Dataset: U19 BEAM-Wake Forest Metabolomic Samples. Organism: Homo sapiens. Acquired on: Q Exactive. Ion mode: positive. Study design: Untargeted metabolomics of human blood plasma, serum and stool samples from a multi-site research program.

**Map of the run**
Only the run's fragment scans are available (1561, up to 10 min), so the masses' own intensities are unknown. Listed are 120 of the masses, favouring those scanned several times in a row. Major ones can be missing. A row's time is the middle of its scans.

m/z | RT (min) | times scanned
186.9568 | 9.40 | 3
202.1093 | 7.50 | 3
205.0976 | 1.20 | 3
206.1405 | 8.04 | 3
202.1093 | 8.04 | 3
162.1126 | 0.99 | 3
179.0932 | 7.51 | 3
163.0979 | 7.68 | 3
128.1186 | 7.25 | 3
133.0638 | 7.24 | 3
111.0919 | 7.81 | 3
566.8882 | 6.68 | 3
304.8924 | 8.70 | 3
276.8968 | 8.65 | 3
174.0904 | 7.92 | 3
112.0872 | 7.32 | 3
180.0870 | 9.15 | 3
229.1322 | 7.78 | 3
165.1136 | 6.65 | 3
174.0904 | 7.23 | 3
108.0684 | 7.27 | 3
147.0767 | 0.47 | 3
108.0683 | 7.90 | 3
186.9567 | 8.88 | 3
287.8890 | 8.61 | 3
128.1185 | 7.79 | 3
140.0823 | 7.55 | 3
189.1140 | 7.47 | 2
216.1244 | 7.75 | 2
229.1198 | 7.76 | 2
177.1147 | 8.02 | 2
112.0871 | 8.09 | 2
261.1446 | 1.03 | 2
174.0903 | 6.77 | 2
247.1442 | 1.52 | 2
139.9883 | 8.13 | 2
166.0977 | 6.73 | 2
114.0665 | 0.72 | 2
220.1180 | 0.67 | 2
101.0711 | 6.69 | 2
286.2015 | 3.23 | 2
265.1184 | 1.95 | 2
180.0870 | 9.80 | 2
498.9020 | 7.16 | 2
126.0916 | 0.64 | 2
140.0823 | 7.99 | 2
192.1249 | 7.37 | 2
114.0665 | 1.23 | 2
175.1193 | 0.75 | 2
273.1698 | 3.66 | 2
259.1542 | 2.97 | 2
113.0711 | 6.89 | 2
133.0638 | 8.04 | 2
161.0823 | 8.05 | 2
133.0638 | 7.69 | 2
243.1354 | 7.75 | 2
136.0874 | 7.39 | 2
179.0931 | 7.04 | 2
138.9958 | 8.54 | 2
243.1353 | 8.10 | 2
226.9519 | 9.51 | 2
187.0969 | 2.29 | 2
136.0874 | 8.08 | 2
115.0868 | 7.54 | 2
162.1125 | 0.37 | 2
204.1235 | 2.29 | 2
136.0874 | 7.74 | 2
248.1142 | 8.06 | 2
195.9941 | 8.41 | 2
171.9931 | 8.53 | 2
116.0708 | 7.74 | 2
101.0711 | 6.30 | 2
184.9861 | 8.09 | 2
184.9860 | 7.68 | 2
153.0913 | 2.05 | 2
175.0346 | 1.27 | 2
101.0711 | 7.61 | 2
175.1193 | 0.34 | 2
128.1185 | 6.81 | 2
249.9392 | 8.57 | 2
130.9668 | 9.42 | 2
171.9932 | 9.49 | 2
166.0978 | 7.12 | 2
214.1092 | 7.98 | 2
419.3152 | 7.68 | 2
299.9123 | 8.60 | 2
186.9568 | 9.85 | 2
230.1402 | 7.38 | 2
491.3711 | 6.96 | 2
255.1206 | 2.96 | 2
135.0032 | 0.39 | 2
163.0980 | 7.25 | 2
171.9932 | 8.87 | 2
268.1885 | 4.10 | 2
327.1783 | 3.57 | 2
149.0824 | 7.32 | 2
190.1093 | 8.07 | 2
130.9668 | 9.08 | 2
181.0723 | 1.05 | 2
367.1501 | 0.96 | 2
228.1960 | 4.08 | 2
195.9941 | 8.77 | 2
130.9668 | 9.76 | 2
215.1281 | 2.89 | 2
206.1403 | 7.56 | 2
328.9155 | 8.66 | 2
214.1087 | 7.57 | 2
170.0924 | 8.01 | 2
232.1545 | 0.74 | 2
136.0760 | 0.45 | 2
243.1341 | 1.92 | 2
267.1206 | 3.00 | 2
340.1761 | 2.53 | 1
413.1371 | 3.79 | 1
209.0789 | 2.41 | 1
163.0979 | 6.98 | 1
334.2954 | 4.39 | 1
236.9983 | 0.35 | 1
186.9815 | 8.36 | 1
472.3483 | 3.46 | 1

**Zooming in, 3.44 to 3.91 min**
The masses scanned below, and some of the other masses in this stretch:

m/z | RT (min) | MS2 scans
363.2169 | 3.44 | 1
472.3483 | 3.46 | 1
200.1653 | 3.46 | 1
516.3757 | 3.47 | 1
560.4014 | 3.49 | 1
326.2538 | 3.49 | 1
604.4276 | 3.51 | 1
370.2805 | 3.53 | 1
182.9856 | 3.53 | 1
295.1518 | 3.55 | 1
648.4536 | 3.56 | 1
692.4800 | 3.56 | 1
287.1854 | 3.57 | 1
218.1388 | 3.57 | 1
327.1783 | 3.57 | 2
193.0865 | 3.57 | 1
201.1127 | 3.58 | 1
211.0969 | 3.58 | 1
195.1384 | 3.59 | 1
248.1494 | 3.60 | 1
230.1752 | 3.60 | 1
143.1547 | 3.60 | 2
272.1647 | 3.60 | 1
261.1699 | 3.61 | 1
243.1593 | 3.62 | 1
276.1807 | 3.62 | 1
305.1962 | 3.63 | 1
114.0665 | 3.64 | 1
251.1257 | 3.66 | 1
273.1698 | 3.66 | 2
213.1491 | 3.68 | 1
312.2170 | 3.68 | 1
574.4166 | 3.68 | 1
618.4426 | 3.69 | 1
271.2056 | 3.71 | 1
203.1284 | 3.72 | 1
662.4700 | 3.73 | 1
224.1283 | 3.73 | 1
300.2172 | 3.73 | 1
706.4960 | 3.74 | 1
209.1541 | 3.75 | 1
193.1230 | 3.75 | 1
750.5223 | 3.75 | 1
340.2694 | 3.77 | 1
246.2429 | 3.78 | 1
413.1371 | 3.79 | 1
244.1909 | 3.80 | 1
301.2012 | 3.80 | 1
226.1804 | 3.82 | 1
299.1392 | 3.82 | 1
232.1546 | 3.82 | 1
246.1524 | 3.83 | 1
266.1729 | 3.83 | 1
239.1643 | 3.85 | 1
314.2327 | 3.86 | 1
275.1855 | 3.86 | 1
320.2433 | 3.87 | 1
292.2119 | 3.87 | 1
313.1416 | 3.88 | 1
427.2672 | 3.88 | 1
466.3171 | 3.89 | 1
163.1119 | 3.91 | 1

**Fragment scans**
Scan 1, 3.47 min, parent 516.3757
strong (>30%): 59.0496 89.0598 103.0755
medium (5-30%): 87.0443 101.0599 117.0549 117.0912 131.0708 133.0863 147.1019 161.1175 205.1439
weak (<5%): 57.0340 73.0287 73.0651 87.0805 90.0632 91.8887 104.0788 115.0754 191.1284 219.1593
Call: Best ion formula, uncertain: C24H54NO10+. A better scan would help confirm this.
Peak assignments:
- 57.0340: C3H5O+
- 59.0496: C3H7O+
- 87.0443: C4H7O2+
- 87.0805: C5H11O+
- 89.0598: C4H9O2+
- 101.0599: C5H9O2+
- 103.0755: C5H11O2+
- 117.0549: C5H9O3+
- 117.0912: C6H13O2+
- 131.0708: C6H11O3+
- 133.0863: C6H13O3+
- 147.1019: C7H15O3+
- 161.1175: C8H17O3+
- 191.1284: C9H19O4+
- 205.1439: C10H21O4+

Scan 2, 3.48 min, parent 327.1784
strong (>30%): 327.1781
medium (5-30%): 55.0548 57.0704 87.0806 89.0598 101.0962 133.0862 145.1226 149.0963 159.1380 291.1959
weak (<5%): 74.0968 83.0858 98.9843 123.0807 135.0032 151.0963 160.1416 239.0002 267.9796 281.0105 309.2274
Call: Best ion formula, uncertain: C15H28NaO6+. A better scan would help confirm this.
Peak assignments:
- 55.0548: C4H7+
- 57.0704: C4H9+
- 83.0858: C6H11+
- 87.0806: C5H11O+
- 89.0598: C4H9O2+
- 101.0962: C6H13O+
- 123.0807: C8H11O+
- 133.0862: C6H13O3+
- 145.1226: C8H17O2+
- 149.0963: C10H13O+
- 151.0963: C6H15O4+
- 159.1380: C9H19O2+
- 327.1781: precursor

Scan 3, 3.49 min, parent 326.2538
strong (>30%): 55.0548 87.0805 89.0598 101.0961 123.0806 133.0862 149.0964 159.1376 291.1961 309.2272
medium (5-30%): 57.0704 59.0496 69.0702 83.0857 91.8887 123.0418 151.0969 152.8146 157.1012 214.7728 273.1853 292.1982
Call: Ion C15H36NO6+, likely [M+NH4]+ of C15H32O6; structure open. Class: Organooxygen compounds.
Peak assignments:
- 55.0548: C4H7+
- 57.0704: C4H9+
- 59.0496: C3H7O+
- 69.0702: C5H9+
- 83.0857: C6H11+
- 87.0805: C5H11O+
- 89.0598: C4H9O2+
- 101.0961: C6H13O+
- 123.0806: C8H11O+
- 133.0862: C6H13O3+
- 149.0964: C10H13O+
- 151.0969: C6H15O4+
- 157.1012: C12H13+
- 159.1376: C9H19O2+
- 309.2272: C15H33O6+ (loss of NH3)
Chance of each structure for C15H32O6 [M+NH4]+:
- CCCCOCCOCCCOCCOCCOCCO (in silico): 0.12
- something else: 0.88

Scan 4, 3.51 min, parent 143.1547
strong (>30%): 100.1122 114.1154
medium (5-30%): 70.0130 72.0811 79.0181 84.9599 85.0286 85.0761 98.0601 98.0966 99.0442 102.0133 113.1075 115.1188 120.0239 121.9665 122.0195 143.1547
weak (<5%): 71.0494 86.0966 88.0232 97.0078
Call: Ion C8H19N2+, likely [M+H]+ of C8H18N2; structure open.
Peak assignments:
- 72.0811: C4H10N+ (loss of C4H9N)
- 85.0761: C4H9N2+ (loss of C4H10)
- 98.0966: C6H12N+ (loss of C2H7N)
- 100.1122: C6H14N+ (loss of C2H5N)
- 113.1075: C6H13N2+ (loss of C2H6)
- 143.1547: precursor

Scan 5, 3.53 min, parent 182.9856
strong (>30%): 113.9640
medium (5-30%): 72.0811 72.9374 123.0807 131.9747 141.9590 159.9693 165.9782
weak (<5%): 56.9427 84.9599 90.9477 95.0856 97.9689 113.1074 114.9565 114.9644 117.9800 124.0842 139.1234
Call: Reads as inorganic or metal-containing ion.

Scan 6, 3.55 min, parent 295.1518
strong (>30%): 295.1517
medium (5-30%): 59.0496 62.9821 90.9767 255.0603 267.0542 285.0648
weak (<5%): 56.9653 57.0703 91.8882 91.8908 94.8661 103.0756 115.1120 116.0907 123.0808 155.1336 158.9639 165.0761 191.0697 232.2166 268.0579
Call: Best ion formula, uncertain: C14H24NaO5+. This ion alone may not settle the call.

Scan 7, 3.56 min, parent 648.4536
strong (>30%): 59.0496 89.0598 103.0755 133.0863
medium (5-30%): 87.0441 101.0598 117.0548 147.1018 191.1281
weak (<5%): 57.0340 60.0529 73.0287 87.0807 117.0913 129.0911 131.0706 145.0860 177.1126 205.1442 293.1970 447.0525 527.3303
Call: Ion C30H66NO13+, likely [M+NH4]+ of C30H62O13; structure open.
Peak assignments:
- 59.0496: C3H7O+
- 87.0441: C4H7O2+
- 89.0598: C4H9O2+
- 101.0598: C5H9O2+
- 103.0755: C5H11O2+
- 117.0548: C5H9O3+
- 131.0706: C6H11O3+
- 133.0863: C6H13O3+
- 147.1018: C7H15O3+
- 191.1281: C9H19O4+

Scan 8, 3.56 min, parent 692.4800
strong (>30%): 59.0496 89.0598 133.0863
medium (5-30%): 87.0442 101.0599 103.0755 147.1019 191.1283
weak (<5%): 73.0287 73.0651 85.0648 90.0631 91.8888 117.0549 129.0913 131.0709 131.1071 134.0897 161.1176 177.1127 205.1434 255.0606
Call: Best ion formula, uncertain: C32H70NO14+.
Peak assignments:
- 59.0496: C3H7O+
- 73.0287: C3H5O2+
- 87.0442: C4H7O2+
- 89.0598: C4H9O2+
- 101.0599: C5H9O2+
- 103.0755: C5H11O2+
- 117.0549: C5H9O3+
- 133.0863: C6H13O3+
- 147.1019: C7H15O3+
- 161.1176: C8H17O3+
- 191.1283: C9H19O4+
Chance of each structure for C32H66O14 [M+NH4]+:
- CC(CO)OCC(C)OCC(C)OCC(C)OCC(C)OCC(C)OCCOCCOCCOCCOCCOCCOCCO (in silico): 0.10
- something else: 0.90

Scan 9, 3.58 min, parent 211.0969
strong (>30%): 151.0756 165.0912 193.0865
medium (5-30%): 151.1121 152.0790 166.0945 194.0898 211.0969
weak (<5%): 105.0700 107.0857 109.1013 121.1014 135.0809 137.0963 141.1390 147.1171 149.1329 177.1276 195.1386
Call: Tentatively 3-(3,5-dimethoxyphenyl)propanoic acid, COc1cc(CCC(=O)O)cc(OC)c1 or a related isomer (C11H14O4, [M+H]+).
Peak assignments:
- 137.0963: C9H13O+ (loss of C2H2O3)
- 151.0756: C9H11O2+ (loss of C2H4O2)
- 165.0912: C10H13O2+ (loss of CH2O2)
- 193.0865: C11H13O3+ (loss of H2O)
- 211.0969: precursor
Chance of each structure for C11H14O4 [M+H]+:
- 3-(3,5-dimethoxyphenyl)propanoic acid, COc1cc(CCC(=O)O)cc(OC)c1: 0.38
- something else: 0.62

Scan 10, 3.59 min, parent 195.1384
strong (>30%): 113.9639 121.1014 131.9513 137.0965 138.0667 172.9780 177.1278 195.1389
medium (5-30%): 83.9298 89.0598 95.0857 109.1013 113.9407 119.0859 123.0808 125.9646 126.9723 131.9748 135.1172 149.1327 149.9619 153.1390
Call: Ion C12H19O2+, likely [M+H]+ of C12H18O2; structure open.
Peak assignments:
- 95.0857: C7H11+
- 109.1013: C8H13+ (loss of C4H6O2)
- 119.0859: C9H11+ (loss of C3H8O2)
- 121.1014: C9H13+ (loss of C3H6O2)
- 123.0808: C8H11O+ (loss of C4H8O)
- 135.1172: C10H15+ (loss of C2H4O2)
- 137.0965: C9H13O+ (loss of C3H6O)
- 149.1327: C11H17+ (loss of CH2O2)
- 177.1278: C12H17O+ (loss of H2O)
- 195.1389: precursor

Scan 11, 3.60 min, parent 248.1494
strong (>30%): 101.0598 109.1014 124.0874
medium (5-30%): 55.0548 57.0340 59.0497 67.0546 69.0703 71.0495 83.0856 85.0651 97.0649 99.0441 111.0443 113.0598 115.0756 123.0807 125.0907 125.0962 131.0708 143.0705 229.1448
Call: Best ion formula, uncertain: C11H22NO5+. A better scan would help confirm this.
Peak assignments:
- 55.0548: C4H7+
- 57.0340: C3H5O+
- 59.0497: C3H7O+
- 67.0546: C5H7+
- 69.0703: C5H9+
- 71.0495: C4H7O+
- 83.0856: C6H11+
- 85.0651: C5H9O+
- 97.0649: C6H9O+
- 99.0441: C5H7O2+
- 101.0598: C5H9O2+
- 109.1014: C8H13+
- 111.0443: C6H7O2+
- 113.0598: C6H9O2+
- 115.0756: C6H11O2+
- 123.0807: C8H11O+
- 125.0962: C8H13O+
- 131.0708: C6H11O3+
- 143.0705: C7H11O3+

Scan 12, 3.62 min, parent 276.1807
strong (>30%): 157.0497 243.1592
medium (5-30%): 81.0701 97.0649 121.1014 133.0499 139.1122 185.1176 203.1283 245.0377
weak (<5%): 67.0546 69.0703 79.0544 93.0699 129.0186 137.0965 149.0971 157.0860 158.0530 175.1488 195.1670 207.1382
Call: Best ion formula, uncertain: C13H26NO5+.

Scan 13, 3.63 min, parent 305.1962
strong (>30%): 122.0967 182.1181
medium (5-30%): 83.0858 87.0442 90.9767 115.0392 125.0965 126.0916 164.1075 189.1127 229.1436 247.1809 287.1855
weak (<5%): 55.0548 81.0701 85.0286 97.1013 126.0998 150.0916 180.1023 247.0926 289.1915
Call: Ion formula C15H29O6+; adduct and structure open. A better scan would help confirm this. Much of the strong signal is not assigned to this ion.

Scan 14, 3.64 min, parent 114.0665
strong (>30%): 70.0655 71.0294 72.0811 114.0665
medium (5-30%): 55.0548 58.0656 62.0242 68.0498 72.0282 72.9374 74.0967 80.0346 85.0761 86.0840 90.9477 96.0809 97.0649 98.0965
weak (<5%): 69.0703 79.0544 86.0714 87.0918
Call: Best ion formula, uncertain: C4H8N3O+. A better scan would help confirm this.

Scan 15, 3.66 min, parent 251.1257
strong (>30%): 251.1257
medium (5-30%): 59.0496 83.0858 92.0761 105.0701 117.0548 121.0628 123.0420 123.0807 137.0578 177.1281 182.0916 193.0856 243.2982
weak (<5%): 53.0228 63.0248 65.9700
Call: Best ion formula, uncertain: C12H20NaO4+. A better scan would help confirm this.
Peak assignments:
- 59.0496: C3H7O+
- 83.0858: C6H11+
- 105.0701: C8H9+
- 117.0548: C5H9O3+
- 121.0628: C6H10NaO+
- 123.0420: C5H8NaO2+
- 123.0807: C8H11O+
- 137.0578: C6H10NaO2+
- 177.1281: C12H17O+
- 251.1257: precursor

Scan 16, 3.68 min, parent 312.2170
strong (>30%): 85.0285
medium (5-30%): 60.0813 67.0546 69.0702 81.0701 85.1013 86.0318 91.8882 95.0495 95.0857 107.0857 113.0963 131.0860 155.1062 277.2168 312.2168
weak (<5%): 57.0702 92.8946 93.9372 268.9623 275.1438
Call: Best ion formula, uncertain: C17H30NO4+.
Peak assignments:
- 57.0702: C4H9+
- 60.0813: C3H10N+
- 67.0546: C5H7+
- 69.0702: C5H9+
- 81.0701: C6H9+
- 85.0285: C4H5O2+
- 85.1013: C6H13+
- 95.0495: C6H7O+
- 95.0857: C7H11+
- 107.0857: C8H11+
- 113.0963: C7H13O+
- 131.0860: C10H11+
- 155.1062: C9H15O2+
- 312.2168: precursor

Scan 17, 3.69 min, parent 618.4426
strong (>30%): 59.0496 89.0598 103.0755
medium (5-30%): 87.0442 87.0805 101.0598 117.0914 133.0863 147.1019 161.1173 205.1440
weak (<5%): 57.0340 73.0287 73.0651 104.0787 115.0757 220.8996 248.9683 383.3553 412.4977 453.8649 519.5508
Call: Ion C29H64NO12+, likely [M+NH4]+ of C29H60O12; structure open.
Peak assignments:
- 59.0496: C3H7O+
- 87.0442: C4H7O2+
- 87.0805: C5H11O+
- 89.0598: C4H9O2+
- 101.0598: C5H9O2+
- 103.0755: C5H11O2+
- 117.0914: C6H13O2+
- 133.0863: C6H13O3+
- 147.1019: C7H15O3+
- 161.1173: C8H17O3+
- 205.1440: C10H21O4+
Chance of each structure for C29H60O12 [M+NH4]+:
- CCCCCCOCCOCCOCCOCCOCCOCCOCCOCCOCCOCCOCCOC: 0.44
- something else: 0.56

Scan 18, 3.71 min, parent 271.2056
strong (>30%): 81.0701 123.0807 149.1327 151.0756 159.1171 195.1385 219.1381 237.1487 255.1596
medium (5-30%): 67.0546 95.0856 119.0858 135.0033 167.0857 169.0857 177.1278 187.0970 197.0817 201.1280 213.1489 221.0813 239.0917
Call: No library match. No confident formula. Small ions: 159.1171 C12H15+, 149.1327 C11H17+, 123.0807 C8H11O+, 119.0858 C9H11+, 95.0856 C7H11+, 81.0701 C6H9+, 67.0546 C5H7+.

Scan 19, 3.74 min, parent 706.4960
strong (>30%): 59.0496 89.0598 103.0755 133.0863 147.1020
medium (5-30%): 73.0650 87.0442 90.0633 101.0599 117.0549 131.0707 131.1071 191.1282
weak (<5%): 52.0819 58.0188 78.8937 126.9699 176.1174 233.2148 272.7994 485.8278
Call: Best ion formula, uncertain: C33H72NO14+.
Peak assignments:
- 59.0496: C3H7O+
- 73.0650: C4H9O+
- 87.0442: C4H7O2+
- 89.0598: C4H9O2+
- 101.0599: C5H9O2+
- 103.0755: C5H11O2+
- 117.0549: C5H9O3+
- 131.0707: C6H11O3+
- 131.1071: C7H15O2+
- 133.0863: C6H13O3+
- 147.1020: C7H15O3+
- 191.1282: C9H19O4+
Chance of each structure for C33H68O14 [M+NH4]+:
- CCCCCCOCCOCCOCCOCCOCCOCCOCCOCCOCCOCCOCCOCCOCCOC (in silico): 0.12
- something else: 0.88

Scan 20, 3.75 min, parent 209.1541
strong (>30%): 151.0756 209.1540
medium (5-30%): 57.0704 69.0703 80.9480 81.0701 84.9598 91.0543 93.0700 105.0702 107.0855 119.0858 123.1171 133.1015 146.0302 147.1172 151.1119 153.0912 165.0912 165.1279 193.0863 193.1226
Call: Ion C13H21O2+, likely [M+H]+ of C13H20O2; structure open.
Peak assignments:
- 57.0704: C4H9+
- 69.0703: C5H9+
- 81.0701: C6H9+
- 91.0543: C7H7+
- 93.0700: C7H9+
- 105.0702: C8H9+
- 107.0855: C8H11+
- 119.0858: C9H11+ (loss of C4H10O2)
- 123.1171: C9H15+ (loss of C4H6O2)
- 133.1015: C10H13+ (loss of C3H8O2)
- 147.1172: C11H15+ (loss of C2H6O2)
- 151.0756: C9H11O2+ (loss of C4H10)
- 151.1119: C10H15O+ (loss of C3H6O)
- 153.0912: C9H13O2+ (loss of C4H8)
- 165.0912: C10H13O2+ (loss of C3H8)
- 165.1279: C11H17O+ (loss of C2H4O)
- 193.1226: C12H17O2+ (loss of CH4)
- 209.1540: precursor
Chance of each structure for C13H20O2 [M+H]+:
- CC(=O)C=CC12OC1(C)CCCC2(C)C: 0.08
- hydroxy-beta-ionone, CC(=O)C=CC1=C(C)CC(O)CC1(C)C: 0.05
- something else: 0.87

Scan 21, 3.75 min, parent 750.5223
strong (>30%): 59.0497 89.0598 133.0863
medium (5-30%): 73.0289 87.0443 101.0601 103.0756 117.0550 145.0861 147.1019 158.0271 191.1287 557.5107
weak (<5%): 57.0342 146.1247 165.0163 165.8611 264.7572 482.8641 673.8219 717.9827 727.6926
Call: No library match. No confident formula. Small ions: 147.1019 C7H15O3+, 145.0861 C7H13O3+, 133.0863 C6H13O3+, 117.0550 C5H9O3+, 103.0756 C5H11O2+, 101.0601 C5H9O2+, 89.0598 C4H9O2+, 87.0443 C4H7O2+, 73.0289 C3H5O2+, 59.0497 C3H7O+.

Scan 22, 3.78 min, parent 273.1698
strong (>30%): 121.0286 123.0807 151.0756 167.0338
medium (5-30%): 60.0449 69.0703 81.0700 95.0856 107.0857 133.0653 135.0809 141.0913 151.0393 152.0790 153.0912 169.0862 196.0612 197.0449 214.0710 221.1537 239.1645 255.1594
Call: Best ion formula, uncertain: C14H25O5+.
Peak assignments:
- 69.0703: C5H9+
- 81.0700: C6H9+
- 95.0856: C7H11+
- 107.0857: C8H11+
- 121.0286: C7H5O2+
- 123.0807: C8H11O+
- 133.0653: C9H9O+
- 135.0809: C9H11O+
- 141.0913: C8H13O2+
- 153.0912: C9H13O2+
- 169.0862: C9H13O3+
- 255.1594: C14H23O4+ (loss of H2O)

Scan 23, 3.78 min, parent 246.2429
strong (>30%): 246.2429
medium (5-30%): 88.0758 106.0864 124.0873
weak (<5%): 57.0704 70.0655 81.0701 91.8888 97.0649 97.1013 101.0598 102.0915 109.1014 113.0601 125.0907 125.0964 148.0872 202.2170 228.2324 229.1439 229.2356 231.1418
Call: Ion formula C14H32NO2+; adduct and structure open.

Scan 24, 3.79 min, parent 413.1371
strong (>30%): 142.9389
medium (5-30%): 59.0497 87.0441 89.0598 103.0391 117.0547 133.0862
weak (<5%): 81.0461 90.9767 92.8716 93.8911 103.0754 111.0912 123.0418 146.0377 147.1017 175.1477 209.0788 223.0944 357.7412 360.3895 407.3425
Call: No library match. No confident formula. Small ions: 133.0862 C6H13O3+, 117.0547 C5H9O3+, 103.0391 C4H7O3+, 89.0598 C4H9O2+, 87.0441 C4H7O2+, 59.0497 C3H7O+.

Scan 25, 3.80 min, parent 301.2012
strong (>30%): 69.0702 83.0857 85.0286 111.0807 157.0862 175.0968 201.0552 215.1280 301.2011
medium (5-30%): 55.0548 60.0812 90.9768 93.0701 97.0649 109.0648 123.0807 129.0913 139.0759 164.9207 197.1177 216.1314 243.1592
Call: Best ion formula, uncertain: C16H29O5+.
Peak assignments:
- 55.0548: C4H7+
- 69.0702: C5H9+
- 83.0857: C6H11+
- 85.0286: C4H5O2+
- 93.0701: C7H9+
- 97.0649: C6H9O+
- 109.0648: C7H9O+
- 111.0807: C7H11O+
- 123.0807: C8H11O+
- 129.0913: C7H13O2+
- 139.0759: C8H11O2+
- 157.0862: C8H13O3+
- 175.0968: C8H15O4+
- 197.1177: C11H17O3+
- 215.1280: C11H19O4+ (loss of C5H10O)
- 243.1592: C13H23O4+ (loss of C3H6O)
- 301.2011: precursor

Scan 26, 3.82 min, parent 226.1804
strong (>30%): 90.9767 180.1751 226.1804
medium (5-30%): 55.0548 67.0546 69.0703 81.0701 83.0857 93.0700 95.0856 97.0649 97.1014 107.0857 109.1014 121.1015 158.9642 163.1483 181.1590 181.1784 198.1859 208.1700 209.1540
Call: Elutes with scan 20, and the two masses fit one molecule, C13H20O2, as [M+H]+ there and [M+NH4]+ here. So this ion is probably C13H24NO2+.
Peak assignments:
- 55.0548: C4H7+
- 67.0546: C5H7+
- 69.0703: C5H9+
- 81.0701: C6H9+
- 83.0857: C6H11+
- 93.0700: C7H9+
- 95.0856: C7H11+
- 97.0649: C6H9O+
- 97.1014: C7H13+
- 107.0857: C8H11+
- 109.1014: C8H13+
- 121.1015: C9H13+
- 163.1483: C12H19+ (loss of CH5NO2)
- 180.1751: C12H22N+ (loss of CH2O2)
- 181.1590: C12H21O+ (loss of CH3NO)
- 198.1859: C12H24NO+ (loss of CO)
- 208.1700: C13H22NO+ (loss of H2O)
- 209.1540: C13H21O2+ (loss of NH3)
- 226.1804: precursor

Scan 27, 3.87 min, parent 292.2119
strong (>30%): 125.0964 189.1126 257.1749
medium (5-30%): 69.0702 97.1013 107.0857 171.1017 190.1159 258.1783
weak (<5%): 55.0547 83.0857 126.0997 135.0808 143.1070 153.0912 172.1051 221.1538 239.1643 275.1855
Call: Tentatively neopentyl glycol azelate, CC(C)(CO)COC(=O)CCCCCCCC(=O)O (C14H26O5, [M+NH4]+).
Peak assignments:
- 69.0702: C5H9+
- 83.0857: C6H11+
- 97.1013: C7H13+
- 107.0857: C8H11+
- 125.0964: C8H13O+
- 189.1126: C9H17O4+
- 257.1749: C14H25O4+ (loss of H2O + NH3)
- 275.1855: C14H27O5+ (loss of NH3)
Chance of each structure for C14H26O5 [M+NH4]+:
- neopentyl glycol azelate, CC(C)(CO)COC(=O)CCCCCCCC(=O)O: 0.54
- 9-(5-hydroxypentoxy)-9-oxononanoic acid, O=C(O)CCCCCCCC(=O)OCCCCCO: 0.04
- something else: 0.42

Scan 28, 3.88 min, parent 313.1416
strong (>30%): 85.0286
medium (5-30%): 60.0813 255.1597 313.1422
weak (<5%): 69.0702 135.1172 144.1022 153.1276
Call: Elutes with scan 27, and together they fit one molecule, C14H26O5, as [M+NH4]+ there and [M+K]+ here. The ion is then C14H26KO5+.
Peak assignments:
- 85.0286: C4H5O2+
- 153.1276: C10H17O+
- 255.1597: C14H23O4+
- 313.1422: precursor

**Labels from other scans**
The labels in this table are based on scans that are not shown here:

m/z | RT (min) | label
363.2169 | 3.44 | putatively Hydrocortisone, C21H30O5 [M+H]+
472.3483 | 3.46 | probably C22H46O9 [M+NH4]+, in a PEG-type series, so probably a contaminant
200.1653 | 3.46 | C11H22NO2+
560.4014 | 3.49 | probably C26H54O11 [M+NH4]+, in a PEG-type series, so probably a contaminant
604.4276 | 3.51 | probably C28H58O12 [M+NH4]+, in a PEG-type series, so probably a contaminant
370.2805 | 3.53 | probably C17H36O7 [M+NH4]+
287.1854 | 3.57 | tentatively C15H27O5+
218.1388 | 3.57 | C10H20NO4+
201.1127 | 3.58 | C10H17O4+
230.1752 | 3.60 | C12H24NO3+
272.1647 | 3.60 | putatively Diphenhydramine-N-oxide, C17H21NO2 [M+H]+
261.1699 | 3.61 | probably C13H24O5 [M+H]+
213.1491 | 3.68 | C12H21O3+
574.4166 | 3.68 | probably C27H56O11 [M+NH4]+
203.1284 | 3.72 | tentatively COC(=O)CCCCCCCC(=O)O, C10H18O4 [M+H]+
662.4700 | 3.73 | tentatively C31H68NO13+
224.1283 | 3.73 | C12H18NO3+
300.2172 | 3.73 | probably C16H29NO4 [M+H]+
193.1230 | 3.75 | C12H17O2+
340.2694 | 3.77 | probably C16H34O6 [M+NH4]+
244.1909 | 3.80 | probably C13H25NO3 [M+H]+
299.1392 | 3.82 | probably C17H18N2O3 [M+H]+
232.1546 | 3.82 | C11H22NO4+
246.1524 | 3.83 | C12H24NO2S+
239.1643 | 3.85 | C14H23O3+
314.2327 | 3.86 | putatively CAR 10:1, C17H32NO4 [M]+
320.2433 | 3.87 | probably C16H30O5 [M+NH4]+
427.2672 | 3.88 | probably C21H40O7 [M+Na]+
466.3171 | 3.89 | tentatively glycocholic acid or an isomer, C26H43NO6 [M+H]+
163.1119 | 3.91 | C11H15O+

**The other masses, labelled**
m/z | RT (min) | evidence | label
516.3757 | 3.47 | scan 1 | tentatively C24H54NO10+, in a PEG-type series, so probably a contaminant
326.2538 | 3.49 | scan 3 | probably C15H32O6 [M+NH4]+
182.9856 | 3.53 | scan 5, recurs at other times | probably an inorganic or metal-containing ion (perhaps background, or a peak's tail)
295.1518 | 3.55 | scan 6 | tentatively C14H24NaO5+
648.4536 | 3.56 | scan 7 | probably C30H62O13 [M+NH4]+, in a PEG-type series, so probably a contaminant
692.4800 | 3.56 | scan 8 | tentatively C32H70NO14+, in a PEG-type series, so probably a contaminant
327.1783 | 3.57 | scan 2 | tentatively C15H28NaO6+
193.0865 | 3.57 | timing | probably [M+H-H2O]+ of the molecule that gives 211.0969 (tentatively 3-(3,5-dimethoxyphenyl)propanoic acid or an isomer)
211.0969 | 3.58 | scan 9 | tentatively 3-(3,5-dimethoxyphenyl)propanoic acid or an isomer, C11H14O4 [M+H]+
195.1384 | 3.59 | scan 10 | probably C12H18O2 [M+H]+
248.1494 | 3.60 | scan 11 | tentatively C11H22NO5+
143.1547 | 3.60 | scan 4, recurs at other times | probably C8H18N2 [M+H]+ (perhaps background, or a peak's tail)
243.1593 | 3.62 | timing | probably [M+H-H2O]+ of the molecule that gives 261.1699 (C13H24O5)
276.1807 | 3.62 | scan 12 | tentatively C13H26NO5+
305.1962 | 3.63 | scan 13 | probably C15H29O6+ (the spectrum may be mixed)
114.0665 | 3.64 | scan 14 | tentatively C4H8N3O+
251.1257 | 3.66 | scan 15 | tentatively C12H20NaO4+
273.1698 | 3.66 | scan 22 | tentatively C14H25O5+
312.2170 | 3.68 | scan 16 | tentatively C17H30NO4+
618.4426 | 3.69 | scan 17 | probably C29H60O12 [M+NH4]+
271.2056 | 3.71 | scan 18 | unassigned
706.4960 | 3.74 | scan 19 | tentatively C33H72NO14+
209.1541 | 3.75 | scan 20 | probably C13H20O2 [M+H]+
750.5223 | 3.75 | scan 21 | unassigned
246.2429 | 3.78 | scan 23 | probably C14H32NO2+
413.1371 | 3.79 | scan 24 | unassigned
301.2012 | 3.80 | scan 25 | tentatively C16H29O5+
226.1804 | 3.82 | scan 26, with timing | probably [M+NH4]+ of the molecule that gives 209.1541 (C13H20O2)
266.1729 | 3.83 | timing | probably [M+Na]+ of the molecule that gives 244.1909 (C13H25NO3)
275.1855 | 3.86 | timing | probably [M+H]+ of the molecule that gives 292.2119 (tentatively neopentyl glycol azelate), usually a lab contaminant
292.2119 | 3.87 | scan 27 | tentatively neopentyl glycol azelate, C14H26O5 [M+NH4]+, usually a lab contaminant
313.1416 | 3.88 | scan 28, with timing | probably [M+K]+ of the molecule that gives 292.2119 (tentatively neopentyl glycol azelate), usually a lab contaminant

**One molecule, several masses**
- At 3.58 min, 2 masses probably come from one molecule, tentatively 3-(3,5-dimethoxyphenyl)propanoic acid or an isomer (C11H14O4): 211.0969 [M+H]+ and 193.0865 [M+H-H2O]+.
- At 3.61 min, 2 masses probably come from one molecule, C13H24O5: 261.1699 [M+H]+ and 243.1593 [M+H-H2O]+.
- At 3.75 min, 2 masses probably come from one molecule, C13H20O2: 209.1541 [M+H]+ and 226.1804 [M+NH4]+.
- At 3.80 min, 2 masses probably come from one molecule, C13H25NO3: 244.1909 [M+H]+ and 266.1729 [M+Na]+.
- At 3.87 min, 3 masses probably come from one molecule, tentatively neopentyl glycol azelate (C14H26O5), usually a lab contaminant: 292.2119 [M+NH4]+, 275.1855 [M+H]+ and 313.1416 [M+K]+.